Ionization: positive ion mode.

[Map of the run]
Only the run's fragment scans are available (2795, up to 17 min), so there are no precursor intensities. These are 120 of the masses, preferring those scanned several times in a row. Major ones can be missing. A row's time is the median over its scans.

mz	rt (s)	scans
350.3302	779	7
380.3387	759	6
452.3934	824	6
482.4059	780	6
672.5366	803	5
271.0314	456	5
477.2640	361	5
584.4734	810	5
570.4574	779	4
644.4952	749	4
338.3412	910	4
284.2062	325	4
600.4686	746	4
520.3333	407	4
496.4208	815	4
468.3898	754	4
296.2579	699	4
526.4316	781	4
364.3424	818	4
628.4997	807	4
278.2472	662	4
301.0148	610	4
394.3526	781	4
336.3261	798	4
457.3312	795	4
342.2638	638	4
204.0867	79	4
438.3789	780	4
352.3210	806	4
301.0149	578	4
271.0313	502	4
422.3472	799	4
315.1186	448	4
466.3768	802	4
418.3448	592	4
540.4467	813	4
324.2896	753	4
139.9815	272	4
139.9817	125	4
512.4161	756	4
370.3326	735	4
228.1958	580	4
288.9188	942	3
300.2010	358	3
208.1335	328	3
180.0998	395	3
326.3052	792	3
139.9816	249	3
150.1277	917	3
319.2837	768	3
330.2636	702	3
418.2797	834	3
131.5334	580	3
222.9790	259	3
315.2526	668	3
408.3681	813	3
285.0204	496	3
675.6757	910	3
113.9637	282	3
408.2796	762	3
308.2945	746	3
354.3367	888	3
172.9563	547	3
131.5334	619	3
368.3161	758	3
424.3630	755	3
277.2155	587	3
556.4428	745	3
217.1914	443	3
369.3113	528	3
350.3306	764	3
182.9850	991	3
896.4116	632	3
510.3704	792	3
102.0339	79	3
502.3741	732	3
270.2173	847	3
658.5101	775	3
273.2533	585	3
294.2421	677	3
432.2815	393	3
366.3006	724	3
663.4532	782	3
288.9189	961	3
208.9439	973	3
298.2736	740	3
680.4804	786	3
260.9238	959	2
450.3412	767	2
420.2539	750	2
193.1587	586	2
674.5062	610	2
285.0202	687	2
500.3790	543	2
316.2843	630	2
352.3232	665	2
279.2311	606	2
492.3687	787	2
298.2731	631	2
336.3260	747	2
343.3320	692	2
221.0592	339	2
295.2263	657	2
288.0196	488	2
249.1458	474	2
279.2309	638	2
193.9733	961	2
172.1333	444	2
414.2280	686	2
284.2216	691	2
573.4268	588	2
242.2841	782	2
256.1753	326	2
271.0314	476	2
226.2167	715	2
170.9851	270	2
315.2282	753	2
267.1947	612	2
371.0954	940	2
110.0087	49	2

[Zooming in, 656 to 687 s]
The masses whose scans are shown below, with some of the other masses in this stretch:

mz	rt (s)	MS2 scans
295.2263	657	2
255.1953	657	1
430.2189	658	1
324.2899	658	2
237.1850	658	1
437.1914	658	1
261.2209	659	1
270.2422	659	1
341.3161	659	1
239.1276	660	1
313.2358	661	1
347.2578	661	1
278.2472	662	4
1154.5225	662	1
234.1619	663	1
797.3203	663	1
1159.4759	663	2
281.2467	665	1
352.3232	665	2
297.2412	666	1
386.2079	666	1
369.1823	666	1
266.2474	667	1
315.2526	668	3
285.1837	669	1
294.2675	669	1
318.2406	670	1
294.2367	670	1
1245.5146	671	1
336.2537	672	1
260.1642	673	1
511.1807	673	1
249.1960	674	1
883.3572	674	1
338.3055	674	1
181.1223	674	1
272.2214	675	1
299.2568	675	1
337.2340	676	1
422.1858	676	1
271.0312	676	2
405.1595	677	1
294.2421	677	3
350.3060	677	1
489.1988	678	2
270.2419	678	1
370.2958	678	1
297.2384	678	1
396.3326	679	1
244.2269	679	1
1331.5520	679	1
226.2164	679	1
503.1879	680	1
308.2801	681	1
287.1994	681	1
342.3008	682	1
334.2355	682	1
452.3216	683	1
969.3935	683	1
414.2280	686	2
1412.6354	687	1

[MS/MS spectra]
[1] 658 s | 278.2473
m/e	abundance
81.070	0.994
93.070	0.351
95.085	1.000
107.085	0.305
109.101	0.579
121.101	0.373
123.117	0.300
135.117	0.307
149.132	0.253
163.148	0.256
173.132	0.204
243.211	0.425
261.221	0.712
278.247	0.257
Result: The ion is C18H32NO+.
Peak assignments:
81.070 = C6H9+
93.070 = C7H9+
95.085 = C7H11+
107.085 = C8H11+
109.101 = C8H13+
121.101 = C9H13+
123.117 = C9H15+
135.117 = C10H15+
149.132 = C11H17+
163.148 = C12H19+
243.211 = C18H27+
261.221 = C18H29O+
278.247 = C18H32NO+ (precursor)

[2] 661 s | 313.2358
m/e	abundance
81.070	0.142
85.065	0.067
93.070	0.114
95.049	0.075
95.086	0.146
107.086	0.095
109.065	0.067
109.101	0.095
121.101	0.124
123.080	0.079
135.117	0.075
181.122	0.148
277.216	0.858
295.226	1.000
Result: Likely formula C18H32O4 ([M+H]+, ion C18H33O4+).
Peak assignments:
81.070 = C6H9+
85.065 = C5H9O+
93.070 = C7H9+
95.049 = C6H7O+
95.086 = C7H11+
107.086 = C8H11+
109.065 = C7H9O+
109.101 = C8H13+
121.101 = C9H13+
123.080 = C8H11O+
135.117 = C10H15+
181.122 = C11H17O2+
277.216 = C18H29O2+
295.226 = C18H31O3+

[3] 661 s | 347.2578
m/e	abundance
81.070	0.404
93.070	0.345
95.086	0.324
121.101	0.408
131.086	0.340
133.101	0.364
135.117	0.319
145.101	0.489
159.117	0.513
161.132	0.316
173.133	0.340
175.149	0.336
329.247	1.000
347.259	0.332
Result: The ion is C22H35O3+.
Peak assignments:
81.070 = C6H9+
93.070 = C7H9+
95.086 = C7H11+
121.101 = C9H13+
131.086 = C10H11+
133.101 = C10H13+
135.117 = C10H15+
145.101 = C11H13+
159.117 = C12H15+
161.132 = C12H17+
173.133 = C13H17+
175.149 = C13H19+
329.247 = C22H33O2+
347.259 = C22H35O3+ (precursor)

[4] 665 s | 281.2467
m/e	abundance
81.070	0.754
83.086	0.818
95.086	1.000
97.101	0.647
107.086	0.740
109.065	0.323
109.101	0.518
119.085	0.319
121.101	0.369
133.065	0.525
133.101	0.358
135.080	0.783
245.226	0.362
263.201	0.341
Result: The ion is C18H33O2+.
Peak assignments:
81.070 = C6H9+
83.086 = C6H11+
95.086 = C7H11+
97.101 = C7H13+
107.086 = C8H11+
109.065 = C7H9O+
109.101 = C8H13+
119.085 = C9H11+
121.101 = C9H13+
133.101 = C10H13+
135.080 = C9H11O+
245.226 = C18H29+

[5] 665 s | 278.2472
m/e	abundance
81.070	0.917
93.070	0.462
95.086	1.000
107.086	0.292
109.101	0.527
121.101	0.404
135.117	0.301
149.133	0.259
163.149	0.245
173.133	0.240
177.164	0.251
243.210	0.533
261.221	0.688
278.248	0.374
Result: The ion is C18H32NO+.
Peak assignments:
81.070 = C6H9+
93.070 = C7H9+
95.086 = C7H11+
107.086 = C8H11+
109.101 = C8H13+
121.101 = C9H13+
135.117 = C10H15+
149.133 = C11H17+
163.149 = C12H19+
177.164 = C13H21+
243.210 = C18H27+
261.221 = C18H29O+
278.248 = C18H32NO+ (precursor)

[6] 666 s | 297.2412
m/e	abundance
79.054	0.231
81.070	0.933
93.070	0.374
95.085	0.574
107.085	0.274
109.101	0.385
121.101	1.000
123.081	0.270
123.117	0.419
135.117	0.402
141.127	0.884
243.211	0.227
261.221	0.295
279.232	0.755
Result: The ion is C18H33O3+.
Peak assignments:
79.054 = C6H7+
81.070 = C6H9+
93.070 = C7H9+
95.085 = C7H11+
107.085 = C8H11+
109.101 = C8H13+
121.101 = C9H13+
123.081 = C8H11O+
123.117 = C9H15+
135.117 = C10H15+
141.127 = C9H17O+
243.211 = C18H27+
261.221 = C18H29O+
279.232 = C18H31O2+

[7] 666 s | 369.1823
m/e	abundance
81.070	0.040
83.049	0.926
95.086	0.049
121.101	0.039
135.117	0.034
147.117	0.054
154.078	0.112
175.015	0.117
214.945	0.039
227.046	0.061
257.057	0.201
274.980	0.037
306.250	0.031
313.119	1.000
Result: Ion formula probably C19H30O5P+.
Peak assignments:
83.049 = C5H7O+
95.086 = C7H11+
147.117 = C11H15+
154.078 = C12H10+•
175.015 = C6H8O4P+
227.046 = C10H12O4P+
257.057 = C11H14O5P+
313.119 = C15H22O5P+
Possible structures for C19H29O5P [M+H]+ (probability):
CC(C)(C)c1ccc(OP2(=O)OCC3(COC3)CO2)c(C(C)(C)C)c1 (in silico) (0.14)
something else (0.86)

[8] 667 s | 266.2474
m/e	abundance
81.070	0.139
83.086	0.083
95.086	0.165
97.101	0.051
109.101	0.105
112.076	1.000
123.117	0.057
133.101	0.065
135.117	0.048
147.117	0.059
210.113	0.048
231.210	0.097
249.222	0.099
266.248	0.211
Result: The ion is C17H32NO+.
Peak assignments:
81.070 = C6H9+
83.086 = C6H11+
95.086 = C7H11+
97.101 = C7H13+
109.101 = C8H13+
112.076 = C6H10NO+
123.117 = C9H15+
133.101 = C10H13+
135.117 = C10H15+
231.210 = C17H27+
249.222 = C17H29O+
266.248 = C17H32NO+ (precursor)

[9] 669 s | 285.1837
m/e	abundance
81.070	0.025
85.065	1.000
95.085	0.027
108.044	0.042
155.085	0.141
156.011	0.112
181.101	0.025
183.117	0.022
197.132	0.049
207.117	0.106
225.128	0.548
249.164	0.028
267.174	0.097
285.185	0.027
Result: The ion is C19H25O2+.
Peak assignments:
85.065 = C5H9O+
155.085 = C12H11+
197.132 = C15H17+
207.117 = C16H15+
225.128 = C16H17O+
267.174 = C19H23O+
285.185 = C19H25O2+ (precursor)

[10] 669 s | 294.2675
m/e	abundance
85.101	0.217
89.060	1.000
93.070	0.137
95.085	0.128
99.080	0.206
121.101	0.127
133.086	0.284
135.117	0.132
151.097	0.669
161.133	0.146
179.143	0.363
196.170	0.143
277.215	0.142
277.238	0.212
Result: Small ions: 93.070 C7H9+, 89.060 C4H9O2+, 85.101 C6H13+. Commonly read as 89.060 (polyethylene glycol unit), though other structures fit.

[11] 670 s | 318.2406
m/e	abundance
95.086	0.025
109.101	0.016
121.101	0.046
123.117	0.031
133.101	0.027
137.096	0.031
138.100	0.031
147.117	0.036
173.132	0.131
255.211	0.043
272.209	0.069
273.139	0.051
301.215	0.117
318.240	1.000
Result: Precursor loses NH3 to 301.215. Small ions: 123.117 C9H15+, 121.101 C9H13+, 109.101 C8H13+, 95.086 C7H11+.

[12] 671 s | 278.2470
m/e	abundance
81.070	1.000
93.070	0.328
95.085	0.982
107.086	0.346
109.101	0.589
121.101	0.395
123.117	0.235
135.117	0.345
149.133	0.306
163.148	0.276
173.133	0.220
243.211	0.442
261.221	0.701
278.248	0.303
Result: The ion is C18H32NO+.
Peak assignments:
81.070 = C6H9+
93.070 = C7H9+
95.085 = C7H11+
107.086 = C8H11+
109.101 = C8H13+
121.101 = C9H13+
123.117 = C9H15+
135.117 = C10H15+
149.133 = C11H17+
163.148 = C12H19+
243.211 = C18H27+
261.221 = C18H29O+
278.248 = C18H32NO+ (precursor)

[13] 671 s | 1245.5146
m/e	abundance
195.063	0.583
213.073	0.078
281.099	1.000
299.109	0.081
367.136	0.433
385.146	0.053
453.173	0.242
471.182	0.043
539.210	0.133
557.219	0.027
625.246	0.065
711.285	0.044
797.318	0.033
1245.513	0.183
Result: Likely formula C56H86O29 ([M+Na]+, ion C56H86NaO29+).
Peak assignments:
195.063 = C8H12NaO4+
213.073 = C8H14NaO5+
281.099 = C12H18NaO6+
299.109 = C12H20NaO7+
367.136 = C16H24NaO8+
385.146 = C16H26NaO9+
453.173 = C20H30NaO10+
1245.513 = C56H86NaO29+ (precursor)
Possible structures for C56H86O29 [M+Na]+ (probability):
CC(O)CC(=O)OC(C)CC(=O)OC(C)CC(=O)OC(C)CC(=O)OC(C)CC(=O)OC(C)CC(=O)OC(C)CC(=O)OC(C)CC(=O)OC(C)CC(=O)OC(C)CC(=O)OC(C)CC(=O)OC(C)CC(=O)OC(C)CC(=O)OC(C)CC(=O)O (in silico) (0.22)
something else (0.78)

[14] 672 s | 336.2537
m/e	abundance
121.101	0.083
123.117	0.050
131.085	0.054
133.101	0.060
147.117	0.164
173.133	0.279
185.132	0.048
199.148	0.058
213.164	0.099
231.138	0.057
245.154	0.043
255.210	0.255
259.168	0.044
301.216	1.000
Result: Likely formula C20H30O3 ([M+NH4]+, ion C20H34NO3+). Class: Prenol lipids.
Peak assignments:
121.101 = C9H13+
123.117 = C9H15+
131.085 = C10H11+
133.101 = C10H13+
147.117 = C11H15+
173.133 = C13H17+
255.210 = C19H27+
259.168 = C17H23O2+
301.216 = C20H29O2+

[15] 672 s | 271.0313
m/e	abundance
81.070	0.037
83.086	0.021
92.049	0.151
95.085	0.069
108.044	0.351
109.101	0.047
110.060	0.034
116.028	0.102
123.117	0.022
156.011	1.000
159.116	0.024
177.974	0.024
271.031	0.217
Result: C9H10N4O2S2, seen as [M+H]+. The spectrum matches sulfamethizole, Cc1nnc(NS(=O)(=O)c2ccc(N)cc2)s1 (MSI level 2). (Benzene and substituted derivatives).
Peak assignments:
92.049 = C6H6N+ from *c1ccc(N)cc1
108.044 = C6H6NO+
110.060 = C6H8NO+
116.028 = C3H6N3S+
156.011 = C6H6NO2S+ from *S(=O)(=O)c1ccc(N)cc1
271.031 = C9H11N4O2S2+ (precursor)

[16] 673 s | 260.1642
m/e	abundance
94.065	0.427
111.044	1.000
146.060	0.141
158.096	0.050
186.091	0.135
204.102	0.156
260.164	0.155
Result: Likely formula C16H21NO2 ([M+H]+, ion C16H22NO2+). Class: Benzene and substituted derivatives.
Peak assignments:
94.065 = C6H8N+
111.044 = C6H7O2+
146.060 = C9H8NO+
158.096 = C11H12N+
186.091 = C12H12NO+
204.102 = C12H14NO2+
260.164 = C16H22NO2+ (precursor)

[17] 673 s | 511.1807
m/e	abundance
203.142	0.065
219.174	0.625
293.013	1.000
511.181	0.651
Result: Likely formula C24H32N4O3S2 ([M+Na]+, ion C24H32N4NaO3S2+). Class: Benzene and substituted derivatives. Another ion of the same compound would help confirm this.
Peak assignments:
203.142 = C14H19O+
219.174 = C15H23O+
293.013 = C9H10N4NaO2S2+
511.181 = C24H32N4NaO3S2+ (precursor)

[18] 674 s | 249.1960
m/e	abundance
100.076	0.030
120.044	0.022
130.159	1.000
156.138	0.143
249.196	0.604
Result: Likely formula C15H24N2O ([M+H]+, ion C15H25N2O+). Class: Benzene and substituted derivatives.
Peak assignments:
130.159 = C8H20N+
156.138 = C9H18NO+
249.196 = C15H25N2O+ (precursor)
Possible structures for C15H24N2O [M+H]+ (probability):
1,1-dibutyl-3-phenylurea, CCCCN(CCCC)C(=O)Nc1ccccc1 (0.46)
CC(C)CN(CC(C)C)C(=O)Nc1ccccc1 (0.11)
something else (0.43)

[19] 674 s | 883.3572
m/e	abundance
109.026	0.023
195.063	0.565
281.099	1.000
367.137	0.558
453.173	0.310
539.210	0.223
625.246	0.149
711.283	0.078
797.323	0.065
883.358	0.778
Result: Likely formula C40H60O20 ([M+Na]+, ion C40H60NaO20+).
Peak assignments:
195.063 = C8H12NaO4+
281.099 = C12H18NaO6+
367.137 = C16H24NaO8+
883.358 = C40H60NaO20+ (precursor)
Possible structures for C40H60O20 [M+Na]+ (probability):
CC1CC(=O)OC(C)CC(=O)OC(C)CC(=O)OC(C)CC(=O)OC(C)CC(=O)OC(C)CC(=O)OC(C)CC(=O)OC(C)CC(=O)OC(C)CC(=O)OC(C)CC(=O)O1 (in silico) (0.11)
something else (0.89)

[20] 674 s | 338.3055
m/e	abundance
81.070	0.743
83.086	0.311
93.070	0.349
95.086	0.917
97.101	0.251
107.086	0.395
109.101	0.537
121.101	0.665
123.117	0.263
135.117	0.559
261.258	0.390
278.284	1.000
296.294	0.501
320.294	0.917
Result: The ion is C21H40NO2+.
Peak assignments:
81.070 = C6H9+
83.086 = C6H11+
93.070 = C7H9+
95.086 = C7H11+
97.101 = C7H13+
107.086 = C8H11+
109.101 = C8H13+
121.101 = C9H13+
123.117 = C9H15+
135.117 = C10H15+
261.258 = C19H33+
278.284 = C19H36N+
296.294 = C19H38NO+
320.294 = C21H38NO+

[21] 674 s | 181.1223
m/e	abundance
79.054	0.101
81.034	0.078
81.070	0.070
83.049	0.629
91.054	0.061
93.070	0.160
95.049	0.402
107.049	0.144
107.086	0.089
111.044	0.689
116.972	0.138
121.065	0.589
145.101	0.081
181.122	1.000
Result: Likely formula C11H16O2 ([M+H]+, ion C11H17O2+).
Peak assignments:
79.054 = C6H7+
81.034 = C5H5O+
81.070 = C6H9+
83.049 = C5H7O+
91.054 = C7H7+
93.070 = C7H9+
95.049 = C6H7O+
107.049 = C7H7O+
107.086 = C8H11+
111.044 = C6H7O2+
121.065 = C8H9O+
145.101 = C11H13+
181.122 = C11H17O2+ (precursor)

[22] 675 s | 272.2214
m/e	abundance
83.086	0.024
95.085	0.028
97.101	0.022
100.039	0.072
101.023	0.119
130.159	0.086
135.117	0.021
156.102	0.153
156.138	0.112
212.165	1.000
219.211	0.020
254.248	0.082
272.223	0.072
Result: Likely formula C15H29NO3 ([M+H]+, ion C15H30NO3+).
Peak assignments:
100.039 = C4H6NO2+
101.023 = C4H5O3+
130.159 = C8H20N+
156.102 = C8H14NO2+
156.138 = C9H18NO+
212.165 = C12H22NO2+
272.223 = C15H30NO3+ (precursor)

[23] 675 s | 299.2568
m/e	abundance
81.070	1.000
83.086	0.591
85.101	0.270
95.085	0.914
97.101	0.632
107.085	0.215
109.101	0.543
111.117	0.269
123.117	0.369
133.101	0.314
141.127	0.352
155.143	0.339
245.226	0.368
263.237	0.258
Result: The ion is C18H35O3+.
Peak assignments:
81.070 = C6H9+
83.086 = C6H11+
85.101 = C6H13+
95.085 = C7H11+
97.101 = C7H13+
107.085 = C8H11+
109.101 = C8H13+
111.117 = C8H15+
123.117 = C9H15+
133.101 = C10H13+
141.127 = C9H17O+
155.143 = C10H19O+
245.226 = C18H29+
263.237 = C18H31O+

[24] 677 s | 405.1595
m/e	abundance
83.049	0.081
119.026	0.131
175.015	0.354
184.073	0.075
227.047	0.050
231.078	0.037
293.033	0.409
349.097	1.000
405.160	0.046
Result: Precursor loses C4H8 to 349.097. Small ions: 83.049 C5H7O+. Ranked ion formulas (unconfirmed): C18H31O6P2+ 0.10.

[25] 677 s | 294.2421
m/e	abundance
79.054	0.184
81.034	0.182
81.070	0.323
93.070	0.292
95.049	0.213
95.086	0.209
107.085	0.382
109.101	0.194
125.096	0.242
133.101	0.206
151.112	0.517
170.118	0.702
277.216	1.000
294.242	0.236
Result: The ion is C18H32NO2+.
Peak assignments:
79.054 = C6H7+
81.034 = C5H5O+
81.070 = C6H9+
93.070 = C7H9+
95.049 = C6H7O+
95.086 = C7H11+
107.085 = C8H11+
109.101 = C8H13+
125.096 = C8H13O+
133.101 = C10H13+
151.112 = C10H15O+
170.118 = C9H16NO2+
277.216 = C18H29O2+
294.242 = C18H32NO2+ (precursor)

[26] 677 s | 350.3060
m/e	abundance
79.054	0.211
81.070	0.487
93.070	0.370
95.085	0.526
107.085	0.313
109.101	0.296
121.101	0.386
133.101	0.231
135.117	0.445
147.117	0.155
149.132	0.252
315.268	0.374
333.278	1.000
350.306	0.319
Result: The ion is C22H40NO2+.
Peak assignments:
79.054 = C6H7+
81.070 = C6H9+
93.070 = C7H9+
95.085 = C7H11+
107.085 = C8H11+
109.101 = C8H13+
121.101 = C9H13+
133.101 = C10H13+
135.117 = C10H15+
147.117 = C11H15+
149.132 = C11H17+
315.268 = C22H35O+
333.278 = C22H37O2+
350.306 = C22H40NO2+ (precursor)

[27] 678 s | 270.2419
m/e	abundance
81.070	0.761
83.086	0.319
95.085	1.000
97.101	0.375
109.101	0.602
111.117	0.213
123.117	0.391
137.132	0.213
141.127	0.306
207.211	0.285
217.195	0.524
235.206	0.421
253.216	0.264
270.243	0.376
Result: The ion is C16H32NO2+.
Peak assignments:
81.070 = C6H9+
83.086 = C6H11+
95.085 = C7H11+
97.101 = C7H13+
109.101 = C8H13+
111.117 = C8H15+
123.117 = C9H15+
137.132 = C10H17+
141.127 = C9H17O+
207.211 = C15H27+
217.195 = C16H25+
235.206 = C16H27O+
253.216 = C16H29O2+
270.243 = C16H32NO2+ (precursor)

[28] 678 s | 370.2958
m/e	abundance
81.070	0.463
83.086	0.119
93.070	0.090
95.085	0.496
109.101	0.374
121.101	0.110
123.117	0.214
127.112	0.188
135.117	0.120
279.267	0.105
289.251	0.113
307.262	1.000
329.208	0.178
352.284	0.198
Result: Ion formula probably C21H40NO4+.
Peak assignments:
81.070 = C6H9+
83.086 = C6H11+
93.070 = C7H9+
95.085 = C7H11+
109.101 = C8H13+
121.101 = C9H13+
123.117 = C9H15+
127.112 = C8H15O+
135.117 = C10H15+
279.267 = C19H35O+
289.251 = C20H33O+
307.262 = C20H35O2+
352.284 = C21H38NO3+

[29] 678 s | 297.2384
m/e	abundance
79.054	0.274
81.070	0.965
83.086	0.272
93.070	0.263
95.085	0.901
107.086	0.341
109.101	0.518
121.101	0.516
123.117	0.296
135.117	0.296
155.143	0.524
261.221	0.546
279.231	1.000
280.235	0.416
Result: Small ions: 95.085 C7H11+, 93.070 C7H9+, 83.086 C6H11+, 81.070 C6H9+, 79.054 C6H7+.

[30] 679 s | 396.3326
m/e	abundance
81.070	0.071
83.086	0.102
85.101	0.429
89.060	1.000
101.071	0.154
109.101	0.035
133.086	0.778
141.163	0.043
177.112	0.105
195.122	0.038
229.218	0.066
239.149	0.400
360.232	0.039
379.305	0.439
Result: Likely formula C20H42O6 ([M+NH4]+, ion C20H46NO6+). Class: Organooxygen compounds.
Peak assignments:
81.070 = C6H9+
83.086 = C6H11+
85.101 = C6H13+
89.060 = C4H9O2+
133.086 = C6H13O3+
141.163 = C10H21+
177.112 = C8H17O4+
239.149 = C10H23O6+
379.305 = C20H43O6+
Possible structures for C20H42O6 [M+NH4]+ (probability):
2-[2-[2-[2-(2-decoxyethoxy)ethoxy]ethoxy]ethoxy]ethanol, CCCCCCCCCCOCCOCCOCCOCCOCCO (0.52)
CCCCC(C)CCCCOCCOCCOCCOCCOCCO (0.06)
CCCCCCC(C)CCOCCOCCOCCOCCOCCO (0.05)
CC(C)CCCCCCCOCCOCCOCCOCCOCCO (0.04)
CCCCCC(C)CCCOCCOCCOCCOCCOCCO (0.04)
something else (0.29)

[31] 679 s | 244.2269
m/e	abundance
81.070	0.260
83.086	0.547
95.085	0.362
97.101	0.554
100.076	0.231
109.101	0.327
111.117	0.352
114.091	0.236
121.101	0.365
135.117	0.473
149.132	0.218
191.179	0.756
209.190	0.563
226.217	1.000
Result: The ion is C14H30NO2+.
Peak assignments:
81.070 = C6H9+
83.086 = C6H11+
95.085 = C7H11+
97.101 = C7H13+
100.076 = C5H10NO+
109.101 = C8H13+
111.117 = C8H15+
114.091 = C6H12NO+
121.101 = C9H13+
149.132 = C11H17+
191.179 = C14H23+
209.190 = C14H25O+
226.217 = C14H28NO+

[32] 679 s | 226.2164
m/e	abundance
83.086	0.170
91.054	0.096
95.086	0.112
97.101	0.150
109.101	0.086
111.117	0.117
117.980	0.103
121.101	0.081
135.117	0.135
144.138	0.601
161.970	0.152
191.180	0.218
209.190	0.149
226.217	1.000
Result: Likely formula C14H27NO ([M+H]+, ion C14H28NO+).
Peak assignments:
83.086 = C6H11+
91.054 = C7H7+
95.086 = C7H11+
97.101 = C7H13+
109.101 = C8H13+
111.117 = C8H15+
121.101 = C9H13+
144.138 = C8H18NO+
191.180 = C14H23+
209.190 = C14H25O+
226.217 = C14H28NO+ (precursor)

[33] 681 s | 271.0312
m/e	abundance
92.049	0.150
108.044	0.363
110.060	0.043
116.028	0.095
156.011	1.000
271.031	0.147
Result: Neutral formula C9H10N4O2S2 ([M+H]+); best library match sulfamethizole, SMILES c1cc(N)ccc1S(=O)(=O)Nc1nnc(C)s1. Belongs to Benzenoids / Benzene and substituted derivatives.
Peak assignments:
92.049 = C6H6N+ from *c1ccc(N)cc1
108.044 = C6H6NO+
110.060 = C6H8NO+
116.028 = C3H6N3S+
156.011 = C6H6NO2S+ from *S(=O)(=O)c1ccc(N)cc1
271.031 = C9H11N4O2S2+ (precursor)

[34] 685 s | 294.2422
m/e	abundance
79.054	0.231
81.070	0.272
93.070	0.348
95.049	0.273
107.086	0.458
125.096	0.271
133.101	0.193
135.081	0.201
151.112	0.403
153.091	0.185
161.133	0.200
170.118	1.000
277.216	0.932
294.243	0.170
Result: The ion is C18H32NO2+.
Peak assignments:
79.054 = C6H7+
81.070 = C6H9+
93.070 = C7H9+
95.049 = C6H7O+
107.086 = C8H11+
125.096 = C8H13O+
133.101 = C10H13+
135.081 = C9H11O+
151.112 = C10H15O+
153.091 = C9H13O2+
161.133 = C12H17+
170.118 = C9H16NO2+
277.216 = C18H29O2+
294.243 = C18H32NO2+ (precursor)

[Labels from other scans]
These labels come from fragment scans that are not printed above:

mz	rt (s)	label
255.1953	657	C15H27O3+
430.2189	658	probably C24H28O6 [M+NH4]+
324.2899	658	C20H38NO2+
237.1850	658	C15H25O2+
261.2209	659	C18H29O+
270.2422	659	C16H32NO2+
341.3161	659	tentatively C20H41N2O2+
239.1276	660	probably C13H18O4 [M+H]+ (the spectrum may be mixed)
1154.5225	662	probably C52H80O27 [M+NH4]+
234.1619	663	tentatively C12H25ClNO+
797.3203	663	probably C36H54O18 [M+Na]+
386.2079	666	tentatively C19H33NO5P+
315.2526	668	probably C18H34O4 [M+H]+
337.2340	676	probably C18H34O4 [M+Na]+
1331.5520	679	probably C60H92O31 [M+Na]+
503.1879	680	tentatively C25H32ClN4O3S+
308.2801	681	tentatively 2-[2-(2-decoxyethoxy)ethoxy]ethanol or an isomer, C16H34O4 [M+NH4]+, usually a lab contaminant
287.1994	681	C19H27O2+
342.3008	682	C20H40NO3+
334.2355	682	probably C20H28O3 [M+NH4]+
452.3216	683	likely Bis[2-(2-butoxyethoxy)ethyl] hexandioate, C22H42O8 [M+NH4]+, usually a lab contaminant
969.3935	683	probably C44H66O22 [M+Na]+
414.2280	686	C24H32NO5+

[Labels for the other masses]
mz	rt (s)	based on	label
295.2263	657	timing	probably [M+H-H2O]+ of the molecule that gives 313.2358 (C18H32O4)
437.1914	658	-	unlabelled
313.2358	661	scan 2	probably C18H32O4 [M+H]+
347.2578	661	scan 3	C22H35O3+
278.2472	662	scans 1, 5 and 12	C18H32NO+
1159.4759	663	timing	probably [M+Na]+ of the molecule that gives 1154.5225 (C52H80O27)
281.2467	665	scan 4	C18H33O2+
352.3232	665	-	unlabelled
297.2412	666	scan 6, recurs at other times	C18H33O3+ (perhaps background, or a peak's tail)
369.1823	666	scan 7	tentatively C19H30O5P+
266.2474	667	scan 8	C17H32NO+
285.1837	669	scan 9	C19H25O2+
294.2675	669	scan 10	unlabelled
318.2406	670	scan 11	unlabelled
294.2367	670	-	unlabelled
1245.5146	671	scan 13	probably C56H86O29 [M+Na]+
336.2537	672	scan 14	probably C20H30O3 [M+NH4]+
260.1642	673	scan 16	probably C16H21NO2 [M+H]+
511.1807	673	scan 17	probably C24H32N4O3S2 [M+Na]+
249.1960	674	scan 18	probably C15H24N2O [M+H]+
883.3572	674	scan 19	probably C40H60O20 [M+Na]+
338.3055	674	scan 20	C21H40NO2+
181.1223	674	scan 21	probably C11H16O2 [M+H]+
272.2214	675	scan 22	probably C15H29NO3 [M+H]+
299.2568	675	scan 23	C18H35O3+
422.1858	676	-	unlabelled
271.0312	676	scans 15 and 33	putatively sulfamethizole, C9H10N4O2S2 [M+H]+, often an added standard
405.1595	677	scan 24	unlabelled
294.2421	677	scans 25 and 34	C18H32NO2+
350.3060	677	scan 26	C22H40NO2+
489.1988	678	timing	probably [M+H]+ of the molecule that gives 511.1807 (C24H32N4O3S2)
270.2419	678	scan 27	C16H32NO2+
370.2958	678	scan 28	tentatively C21H40NO4+
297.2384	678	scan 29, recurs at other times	unlabelled (perhaps background, or a peak's tail)
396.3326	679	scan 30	probably C20H42O6 [M+NH4]+
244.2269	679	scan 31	C14H30NO2+
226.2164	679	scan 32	probably C14H27NO [M+H]+
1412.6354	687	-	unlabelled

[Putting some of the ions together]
- At 661 s, 2 masses probably come from one molecule, C18H32O4: 313.2358 [M+H]+ and 295.2263 [M+H-H2O]+.
- At 662 s, 2 masses probably come from one molecule, C52H80O27: 1154.5225 [M+NH4]+ and 1159.4759 [M+Na]+.
- At 673 s, 2 masses probably come from one molecule, C24H32N4O3S2: 511.1807 [M+Na]+ and 489.1988 [M+H]+.